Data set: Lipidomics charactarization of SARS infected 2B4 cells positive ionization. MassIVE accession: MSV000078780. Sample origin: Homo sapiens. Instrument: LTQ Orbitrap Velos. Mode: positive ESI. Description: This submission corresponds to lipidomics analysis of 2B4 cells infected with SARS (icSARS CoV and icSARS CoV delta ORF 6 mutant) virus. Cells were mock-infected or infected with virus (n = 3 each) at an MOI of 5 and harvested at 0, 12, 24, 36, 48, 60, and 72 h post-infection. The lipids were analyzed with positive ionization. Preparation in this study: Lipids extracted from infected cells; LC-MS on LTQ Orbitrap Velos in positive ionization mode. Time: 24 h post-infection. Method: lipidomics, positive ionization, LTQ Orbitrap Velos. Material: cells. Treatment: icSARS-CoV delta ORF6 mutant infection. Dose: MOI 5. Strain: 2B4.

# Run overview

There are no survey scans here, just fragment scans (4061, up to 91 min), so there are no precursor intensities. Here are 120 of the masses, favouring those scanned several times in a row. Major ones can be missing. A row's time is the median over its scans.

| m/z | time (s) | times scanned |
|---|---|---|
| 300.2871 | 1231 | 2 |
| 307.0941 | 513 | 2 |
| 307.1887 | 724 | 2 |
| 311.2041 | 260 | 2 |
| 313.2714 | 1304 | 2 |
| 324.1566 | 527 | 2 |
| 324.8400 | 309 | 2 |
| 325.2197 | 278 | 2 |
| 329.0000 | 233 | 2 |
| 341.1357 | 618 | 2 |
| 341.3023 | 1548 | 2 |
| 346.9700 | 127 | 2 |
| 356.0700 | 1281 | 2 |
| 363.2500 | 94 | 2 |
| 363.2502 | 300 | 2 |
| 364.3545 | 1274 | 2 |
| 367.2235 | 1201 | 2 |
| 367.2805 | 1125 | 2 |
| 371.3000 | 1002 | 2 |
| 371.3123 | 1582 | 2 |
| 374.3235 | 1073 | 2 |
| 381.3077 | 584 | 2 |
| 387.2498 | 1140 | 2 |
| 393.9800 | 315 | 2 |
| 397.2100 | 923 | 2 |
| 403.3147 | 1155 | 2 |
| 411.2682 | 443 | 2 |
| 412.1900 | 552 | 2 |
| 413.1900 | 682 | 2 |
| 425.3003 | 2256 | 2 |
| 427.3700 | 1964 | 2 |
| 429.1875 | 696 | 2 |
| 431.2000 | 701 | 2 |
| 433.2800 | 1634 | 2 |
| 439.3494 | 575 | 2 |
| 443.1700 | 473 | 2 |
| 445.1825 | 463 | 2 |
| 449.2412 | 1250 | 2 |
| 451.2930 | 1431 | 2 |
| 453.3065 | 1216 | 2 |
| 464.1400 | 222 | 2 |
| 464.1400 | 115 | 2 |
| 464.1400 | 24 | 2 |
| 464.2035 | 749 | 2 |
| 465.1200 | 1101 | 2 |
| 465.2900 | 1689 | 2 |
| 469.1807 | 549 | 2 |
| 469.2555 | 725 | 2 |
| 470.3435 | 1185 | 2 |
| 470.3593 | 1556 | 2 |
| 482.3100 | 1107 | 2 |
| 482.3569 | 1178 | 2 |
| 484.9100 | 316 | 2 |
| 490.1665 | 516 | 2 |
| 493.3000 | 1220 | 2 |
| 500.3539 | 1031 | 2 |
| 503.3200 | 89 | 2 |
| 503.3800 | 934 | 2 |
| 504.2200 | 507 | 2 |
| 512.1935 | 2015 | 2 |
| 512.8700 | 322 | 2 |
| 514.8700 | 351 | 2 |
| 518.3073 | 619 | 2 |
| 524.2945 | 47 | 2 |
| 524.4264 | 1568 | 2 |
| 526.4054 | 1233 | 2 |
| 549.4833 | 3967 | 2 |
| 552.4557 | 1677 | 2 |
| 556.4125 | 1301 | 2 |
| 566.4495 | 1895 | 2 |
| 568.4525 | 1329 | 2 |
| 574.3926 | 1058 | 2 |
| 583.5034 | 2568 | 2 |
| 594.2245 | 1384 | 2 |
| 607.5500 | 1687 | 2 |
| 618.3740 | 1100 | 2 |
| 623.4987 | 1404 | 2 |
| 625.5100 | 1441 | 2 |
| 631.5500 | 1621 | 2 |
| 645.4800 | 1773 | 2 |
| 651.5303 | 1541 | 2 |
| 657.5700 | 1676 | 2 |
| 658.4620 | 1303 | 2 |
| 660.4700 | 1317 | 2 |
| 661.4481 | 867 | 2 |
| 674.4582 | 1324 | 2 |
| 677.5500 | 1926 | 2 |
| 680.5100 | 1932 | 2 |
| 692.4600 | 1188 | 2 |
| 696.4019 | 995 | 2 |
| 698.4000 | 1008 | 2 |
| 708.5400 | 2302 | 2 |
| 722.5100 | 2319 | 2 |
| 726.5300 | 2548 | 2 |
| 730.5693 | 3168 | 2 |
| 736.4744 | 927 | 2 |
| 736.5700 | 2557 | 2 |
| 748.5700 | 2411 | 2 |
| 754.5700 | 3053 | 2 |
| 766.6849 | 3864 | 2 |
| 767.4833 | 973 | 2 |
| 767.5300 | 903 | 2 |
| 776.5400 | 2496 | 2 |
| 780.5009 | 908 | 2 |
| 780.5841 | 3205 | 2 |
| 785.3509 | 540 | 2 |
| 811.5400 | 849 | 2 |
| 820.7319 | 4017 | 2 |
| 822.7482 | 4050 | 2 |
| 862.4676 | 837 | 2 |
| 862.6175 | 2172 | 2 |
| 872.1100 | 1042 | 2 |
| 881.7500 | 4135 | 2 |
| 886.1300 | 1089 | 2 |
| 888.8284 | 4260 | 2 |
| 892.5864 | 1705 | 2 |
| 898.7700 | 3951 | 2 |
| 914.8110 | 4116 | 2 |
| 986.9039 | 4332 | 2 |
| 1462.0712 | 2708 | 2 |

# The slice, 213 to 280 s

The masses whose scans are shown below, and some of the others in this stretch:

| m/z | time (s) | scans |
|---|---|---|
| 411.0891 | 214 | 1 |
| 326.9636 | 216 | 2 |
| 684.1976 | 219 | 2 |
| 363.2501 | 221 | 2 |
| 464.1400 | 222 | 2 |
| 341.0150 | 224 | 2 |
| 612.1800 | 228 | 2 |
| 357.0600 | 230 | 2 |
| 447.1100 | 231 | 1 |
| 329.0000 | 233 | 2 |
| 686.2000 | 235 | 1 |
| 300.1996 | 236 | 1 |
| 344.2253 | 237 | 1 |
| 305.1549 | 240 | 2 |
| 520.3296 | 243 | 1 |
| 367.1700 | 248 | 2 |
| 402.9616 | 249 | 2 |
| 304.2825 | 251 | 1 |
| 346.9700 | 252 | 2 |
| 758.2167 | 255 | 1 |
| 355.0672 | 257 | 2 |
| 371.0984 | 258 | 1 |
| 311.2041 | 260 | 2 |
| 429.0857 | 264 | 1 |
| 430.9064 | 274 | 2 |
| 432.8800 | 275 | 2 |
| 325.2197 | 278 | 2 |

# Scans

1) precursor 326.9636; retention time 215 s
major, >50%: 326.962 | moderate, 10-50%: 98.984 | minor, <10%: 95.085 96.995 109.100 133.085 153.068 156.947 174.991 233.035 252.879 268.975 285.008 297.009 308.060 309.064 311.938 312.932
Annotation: No confident match or formula.

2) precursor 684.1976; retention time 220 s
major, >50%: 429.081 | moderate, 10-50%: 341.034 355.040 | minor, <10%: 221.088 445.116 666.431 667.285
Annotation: Reads as siloxane background ion. This scan alone may not settle the call.

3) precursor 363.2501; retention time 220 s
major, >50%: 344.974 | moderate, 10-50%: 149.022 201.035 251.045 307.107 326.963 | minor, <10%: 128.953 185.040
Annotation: Best ion formula, uncertain: C22H35O4+. Much of the strong signal is not assigned to this ion.

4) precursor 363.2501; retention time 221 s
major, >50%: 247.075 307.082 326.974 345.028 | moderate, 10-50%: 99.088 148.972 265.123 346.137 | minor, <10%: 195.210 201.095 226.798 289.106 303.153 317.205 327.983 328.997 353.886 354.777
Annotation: Best ion formula, uncertain: C22H35O4+. This scan alone may not settle the call. Much of the strong signal is not assigned to this ion.

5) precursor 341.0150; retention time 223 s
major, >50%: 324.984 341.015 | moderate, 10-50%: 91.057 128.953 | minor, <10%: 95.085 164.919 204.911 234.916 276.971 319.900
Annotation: Reads as inorganic or metal-containing ion.

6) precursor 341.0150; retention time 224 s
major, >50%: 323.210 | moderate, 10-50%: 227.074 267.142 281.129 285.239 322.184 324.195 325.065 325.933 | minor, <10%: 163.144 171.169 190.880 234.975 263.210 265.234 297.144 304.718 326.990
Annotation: Reads as inorganic or metal-containing ion. This scan alone may not settle the call.

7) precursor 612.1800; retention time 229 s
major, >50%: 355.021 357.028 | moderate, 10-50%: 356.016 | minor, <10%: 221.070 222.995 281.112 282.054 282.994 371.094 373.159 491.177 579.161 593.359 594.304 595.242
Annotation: Reads as siloxane background ion. This scan alone may not settle the call.

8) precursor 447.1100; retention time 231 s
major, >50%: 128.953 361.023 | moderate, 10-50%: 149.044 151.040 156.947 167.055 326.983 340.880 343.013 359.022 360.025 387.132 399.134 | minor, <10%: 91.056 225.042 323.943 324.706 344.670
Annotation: Fragments with one fitting formula: 167.055 C6H7N4O2+, 149.044 C5H9O5+.

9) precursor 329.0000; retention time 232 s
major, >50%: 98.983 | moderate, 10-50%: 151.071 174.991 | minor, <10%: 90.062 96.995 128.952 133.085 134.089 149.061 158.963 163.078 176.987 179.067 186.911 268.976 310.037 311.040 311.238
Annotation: Best ion formula, uncertain: C10H14KN2O4S2+.
Assigned peaks:
  96.995: CH5O3S+
  98.983: C2H4KO2+
  133.085: C6H13O3+
  176.987: C6H6KN2S+
Ranked candidates for C10H14N2O4S2 [M+K]+:
  sultiame, NS(=O)(=O)c1ccc(N2CCCCS2(=O)=O)cc1 (0.41)
  none of these (0.59)

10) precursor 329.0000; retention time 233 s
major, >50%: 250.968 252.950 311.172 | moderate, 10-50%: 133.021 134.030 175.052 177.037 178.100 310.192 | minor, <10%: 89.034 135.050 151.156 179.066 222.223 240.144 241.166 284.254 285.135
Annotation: The ion is C10H14KN2O4S2+. This scan alone may not settle the call.

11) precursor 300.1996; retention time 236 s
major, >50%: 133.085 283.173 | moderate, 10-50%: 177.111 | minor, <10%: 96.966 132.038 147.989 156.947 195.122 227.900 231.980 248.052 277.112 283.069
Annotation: Likely Hexaethylene glycol, OCCOCCOCCOCCOCCOCCO (C12H26O7, [M+NH4]+). This scan alone may not settle the call.
Assigned peaks:
  133.085: C6H13O3+ (piece *CCOCCOCCO)
  195.122: C8H19O5+ (piece *OCCOCCOCCOCCO)
  283.173: C12H27O7+ (loss of NH3)
Ranked candidates for C12H26O7 [M+NH4]+:
  Hexaethylene glycol, OCCOCCOCCOCCOCCOCCO (0.89)
  none of these (0.11)

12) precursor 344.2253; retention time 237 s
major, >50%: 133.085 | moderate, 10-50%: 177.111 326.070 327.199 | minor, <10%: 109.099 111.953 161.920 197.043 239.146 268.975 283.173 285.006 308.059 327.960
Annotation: Best structure, with high confidence: heptaethylene glycol, OCCOCCOCCOCCOCCOCCOCCO (C14H30O8, [M+NH4]+). Likely class: Organooxygen compounds.
Assigned peaks:
  133.085: C6H13O3+ (piece *CCOCCOCCO)
  177.111: C8H17O4+ (piece *CCOCCOCCOCCO)
  239.146: C10H23O6+ (piece *OCCOCCOCCOCCOCCO)
  283.173: C12H27O7+ (piece *OCCOCCOCCOCCOCCOCCO)
  327.199: C14H31O8+ (loss of NH3)
Ranked candidates for C14H30O8 [M+NH4]+:
  heptaethylene glycol, OCCOCCOCCOCCOCCOCCOCCO (0.97)
  none of these (0.03)

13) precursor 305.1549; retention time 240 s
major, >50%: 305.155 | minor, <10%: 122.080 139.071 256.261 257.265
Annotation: Comes out with scan 11, and together they fit one molecule, C12H26O7, as [M+NH4]+ there and [M+Na]+ here. So this ion is probably C12H26NaO7+.

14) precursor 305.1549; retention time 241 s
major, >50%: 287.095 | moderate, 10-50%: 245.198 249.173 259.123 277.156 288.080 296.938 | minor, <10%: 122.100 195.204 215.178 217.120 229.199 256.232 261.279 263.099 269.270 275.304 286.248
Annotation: Appears at about the same time as scan 11, and together they fit one molecule, C12H26O7, as [M+NH4]+ there and [M+Na]+ here. The ion is then C12H26NaO7+.

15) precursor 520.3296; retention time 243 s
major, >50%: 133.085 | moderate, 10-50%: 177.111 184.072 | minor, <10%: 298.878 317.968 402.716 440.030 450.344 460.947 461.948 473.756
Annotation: Likely undecaethylene glycol, OCCOCCOCCOCCOCCOCCOCCOCCOCCOCCOCCO (C22H46O12, [M+NH4]+). Likely class: Organooxygen compounds.
Assigned peaks:
  133.085: C6H13O3+ (piece *CCOCCOCCO)
  177.111: C8H17O4+ (piece *CCOCCOCCOCCO)
Ranked candidates for C22H46O12 [M+NH4]+:
  undecaethylene glycol, OCCOCCOCCOCCOCCOCCOCCOCCOCCOCCOCCO (0.85)
  none of these (0.15)

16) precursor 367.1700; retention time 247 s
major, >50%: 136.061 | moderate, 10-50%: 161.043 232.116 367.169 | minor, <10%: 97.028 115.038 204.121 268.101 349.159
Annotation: Ion C15H23N6O5+, likely [M+H]+ of C15H22N6O5; structure open. Likely class: Purine nucleosides.
Assigned peaks:
  115.038: C5H7O3+
  136.061: C5H6N5+
  161.043: C6H9O5+
  232.116: C10H18NO5+
  367.169: C15H23N6O5+ (precursor)
Ranked candidates for C15H22N6O5 [M+H]+:
  CC(C)C(N)C(=O)OC1C(CO)OC(n2cnc3c(N)ncnc32)C1O (in silico) (0.07)
  CC(C)C(N)C(=O)OC1C(O)C(CO)OC1n1cnc2c(N)ncnc21 (in silico) (0.06)
  none of these (0.87)

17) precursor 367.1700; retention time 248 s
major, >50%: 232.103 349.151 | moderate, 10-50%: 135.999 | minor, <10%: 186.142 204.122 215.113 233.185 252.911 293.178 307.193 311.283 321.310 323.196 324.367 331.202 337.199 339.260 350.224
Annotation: The ion is C15H23N6O5+. This scan alone may not settle the call.

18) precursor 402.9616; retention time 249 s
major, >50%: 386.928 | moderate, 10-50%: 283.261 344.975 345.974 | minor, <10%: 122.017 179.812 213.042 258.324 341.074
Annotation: Reads as inorganic or metal-containing ion. This scan alone may not settle the call.

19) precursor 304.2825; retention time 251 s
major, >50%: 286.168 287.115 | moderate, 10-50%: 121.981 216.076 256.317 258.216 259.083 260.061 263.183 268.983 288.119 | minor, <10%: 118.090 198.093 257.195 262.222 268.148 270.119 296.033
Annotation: The ion is C17H38NO3+. This scan alone may not settle the call. Much of the strong signal is not assigned to this ion.

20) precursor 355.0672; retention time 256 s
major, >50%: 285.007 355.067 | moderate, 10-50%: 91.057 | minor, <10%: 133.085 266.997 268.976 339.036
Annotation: Reads as siloxane background ion.

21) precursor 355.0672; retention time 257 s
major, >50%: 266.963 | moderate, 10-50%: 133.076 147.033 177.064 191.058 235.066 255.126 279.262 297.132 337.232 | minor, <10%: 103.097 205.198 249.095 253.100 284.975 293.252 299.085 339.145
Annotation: Reads as siloxane background ion. This scan alone may not settle the call.

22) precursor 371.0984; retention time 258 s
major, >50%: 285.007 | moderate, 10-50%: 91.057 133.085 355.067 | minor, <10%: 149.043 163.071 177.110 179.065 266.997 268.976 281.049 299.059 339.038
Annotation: Reads as siloxane background ion. This scan alone may not settle the call.

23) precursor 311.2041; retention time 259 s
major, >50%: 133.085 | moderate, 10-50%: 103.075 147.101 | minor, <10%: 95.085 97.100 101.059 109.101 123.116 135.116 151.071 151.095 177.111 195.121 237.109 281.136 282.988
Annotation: Ion C14H31O7+, likely [M+H]+ of C14H30O7; structure open. Likely class: Organooxygen compounds.
Assigned peaks:
  95.085: C7H11+
  101.059: C5H9O2+
  103.075: C5H11O2+
  133.085: C6H13O3+
  135.116: C10H15+
  147.101: C7H15O3+
  177.111: C8H17O4+
Ranked candidates for C14H30O7 [M+H]+:
  COCCOCCOCCOCCOCCOCCOC (0.24)
  OCCCOCCOCCOCCOCCOCCCO (0.06)
  CC(O)COC(C)COCCOCCOCCOCCO (in silico) (0.03)
  CC(O)COCCOCCOCCOCCOCC(C)O (in silico) (0.03)
  none of these (0.64)

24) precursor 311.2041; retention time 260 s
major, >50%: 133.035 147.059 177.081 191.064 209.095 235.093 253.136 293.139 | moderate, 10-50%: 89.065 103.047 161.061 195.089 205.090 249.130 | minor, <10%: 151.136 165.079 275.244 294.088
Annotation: Best ion formula, uncertain: C14H31O7+. This scan alone may not settle the call. Much of the strong signal is not assigned to this ion.

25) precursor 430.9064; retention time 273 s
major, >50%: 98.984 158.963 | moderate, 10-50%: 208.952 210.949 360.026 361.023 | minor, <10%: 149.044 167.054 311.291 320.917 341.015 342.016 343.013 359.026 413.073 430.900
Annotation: Reads as metal adduct ion.

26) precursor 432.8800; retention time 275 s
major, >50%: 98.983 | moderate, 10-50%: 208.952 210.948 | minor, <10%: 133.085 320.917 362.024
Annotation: Reads as inorganic or metal-containing ion.

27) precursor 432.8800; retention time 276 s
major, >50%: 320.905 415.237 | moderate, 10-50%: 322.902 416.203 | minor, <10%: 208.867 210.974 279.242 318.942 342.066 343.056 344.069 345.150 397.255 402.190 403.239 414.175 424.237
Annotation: Reads as inorganic or metal-containing ion. This scan alone may not settle the call.

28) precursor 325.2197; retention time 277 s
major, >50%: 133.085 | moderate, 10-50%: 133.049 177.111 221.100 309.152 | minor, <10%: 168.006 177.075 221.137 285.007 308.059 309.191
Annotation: Best ion formula, uncertain: C15H33O7+.
Assigned peaks:
  133.049: C5H9O4+
  133.085: C6H13O3+
  177.111: C8H17O4+
  221.137: C10H21O5+
Ranked candidates for C15H32O7 [M+H]+:
  CCCOCCOCCOCCOCCOCCOCCO (0.24)
  CC(C)OCCOCCOCCOCCOCCOCCO (0.04)
  none of these (0.72)

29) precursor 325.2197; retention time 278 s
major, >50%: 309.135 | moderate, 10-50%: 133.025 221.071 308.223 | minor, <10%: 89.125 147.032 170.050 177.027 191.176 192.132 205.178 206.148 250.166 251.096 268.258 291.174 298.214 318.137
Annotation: Best ion formula, uncertain: C15H33O7+. This scan alone may not settle the call. Much of the strong signal is not assigned to this ion.

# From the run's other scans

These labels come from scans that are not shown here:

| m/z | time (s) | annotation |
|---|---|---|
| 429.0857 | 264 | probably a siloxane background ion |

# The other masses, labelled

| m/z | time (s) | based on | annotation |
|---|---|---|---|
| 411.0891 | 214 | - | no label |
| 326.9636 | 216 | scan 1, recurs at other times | no label (perhaps background, or a peak's tail) |
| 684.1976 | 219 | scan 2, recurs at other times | probably a siloxane background ion (perhaps background, or a peak's tail) |
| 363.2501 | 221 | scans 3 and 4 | tentatively C22H35O4+ (the spectrum may be mixed) |
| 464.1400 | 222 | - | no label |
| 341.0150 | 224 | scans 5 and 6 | probably an inorganic or metal-containing ion |
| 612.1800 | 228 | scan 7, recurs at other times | probably a siloxane background ion (perhaps background, or a peak's tail) |
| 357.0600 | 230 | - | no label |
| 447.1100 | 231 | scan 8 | no label |
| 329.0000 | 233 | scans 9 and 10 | tentatively C10H14KN2O4S2+ |
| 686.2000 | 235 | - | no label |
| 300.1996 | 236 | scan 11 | likely Hexaethylene glycol, C12H26O7 [M+NH4]+, usually a lab contaminant |
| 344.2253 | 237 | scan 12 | heptaethylene glycol, C14H30O8 [M+NH4]+, usually a lab contaminant |
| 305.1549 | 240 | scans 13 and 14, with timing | probably [M+Na]+ of the molecule that gives 300.1996 (likely Hexaethylene glycol), usually a lab contaminant |
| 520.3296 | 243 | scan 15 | likely undecaethylene glycol, C22H46O12 [M+NH4]+, usually a lab contaminant |
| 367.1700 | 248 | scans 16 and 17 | probably C15H22N6O5 [M+H]+ |
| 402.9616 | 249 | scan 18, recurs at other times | probably an inorganic or metal-containing ion (perhaps background, or a peak's tail) |
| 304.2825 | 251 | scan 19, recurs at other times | probably C17H38NO3+ (the spectrum may be mixed) (perhaps background, or a peak's tail) |
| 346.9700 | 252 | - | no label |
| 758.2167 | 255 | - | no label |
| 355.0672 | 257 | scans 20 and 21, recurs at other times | probably a siloxane background ion (perhaps background, or a peak's tail) |
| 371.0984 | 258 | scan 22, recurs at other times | probably a siloxane background ion (perhaps background, or a peak's tail) |
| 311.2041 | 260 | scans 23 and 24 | probably C14H30O7 [M+H]+ |
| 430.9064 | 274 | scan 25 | probably a metal adduct ion |
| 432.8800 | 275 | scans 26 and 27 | probably an inorganic or metal-containing ion |
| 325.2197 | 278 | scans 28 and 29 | tentatively C15H33O7+ |

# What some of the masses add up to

- At 236 s, 2 masses probably come from one molecule, likely Hexaethylene glycol (C12H26O7), usually a lab contaminant: 300.1996 [M+NH4]+ and 305.1549 [M+Na]+.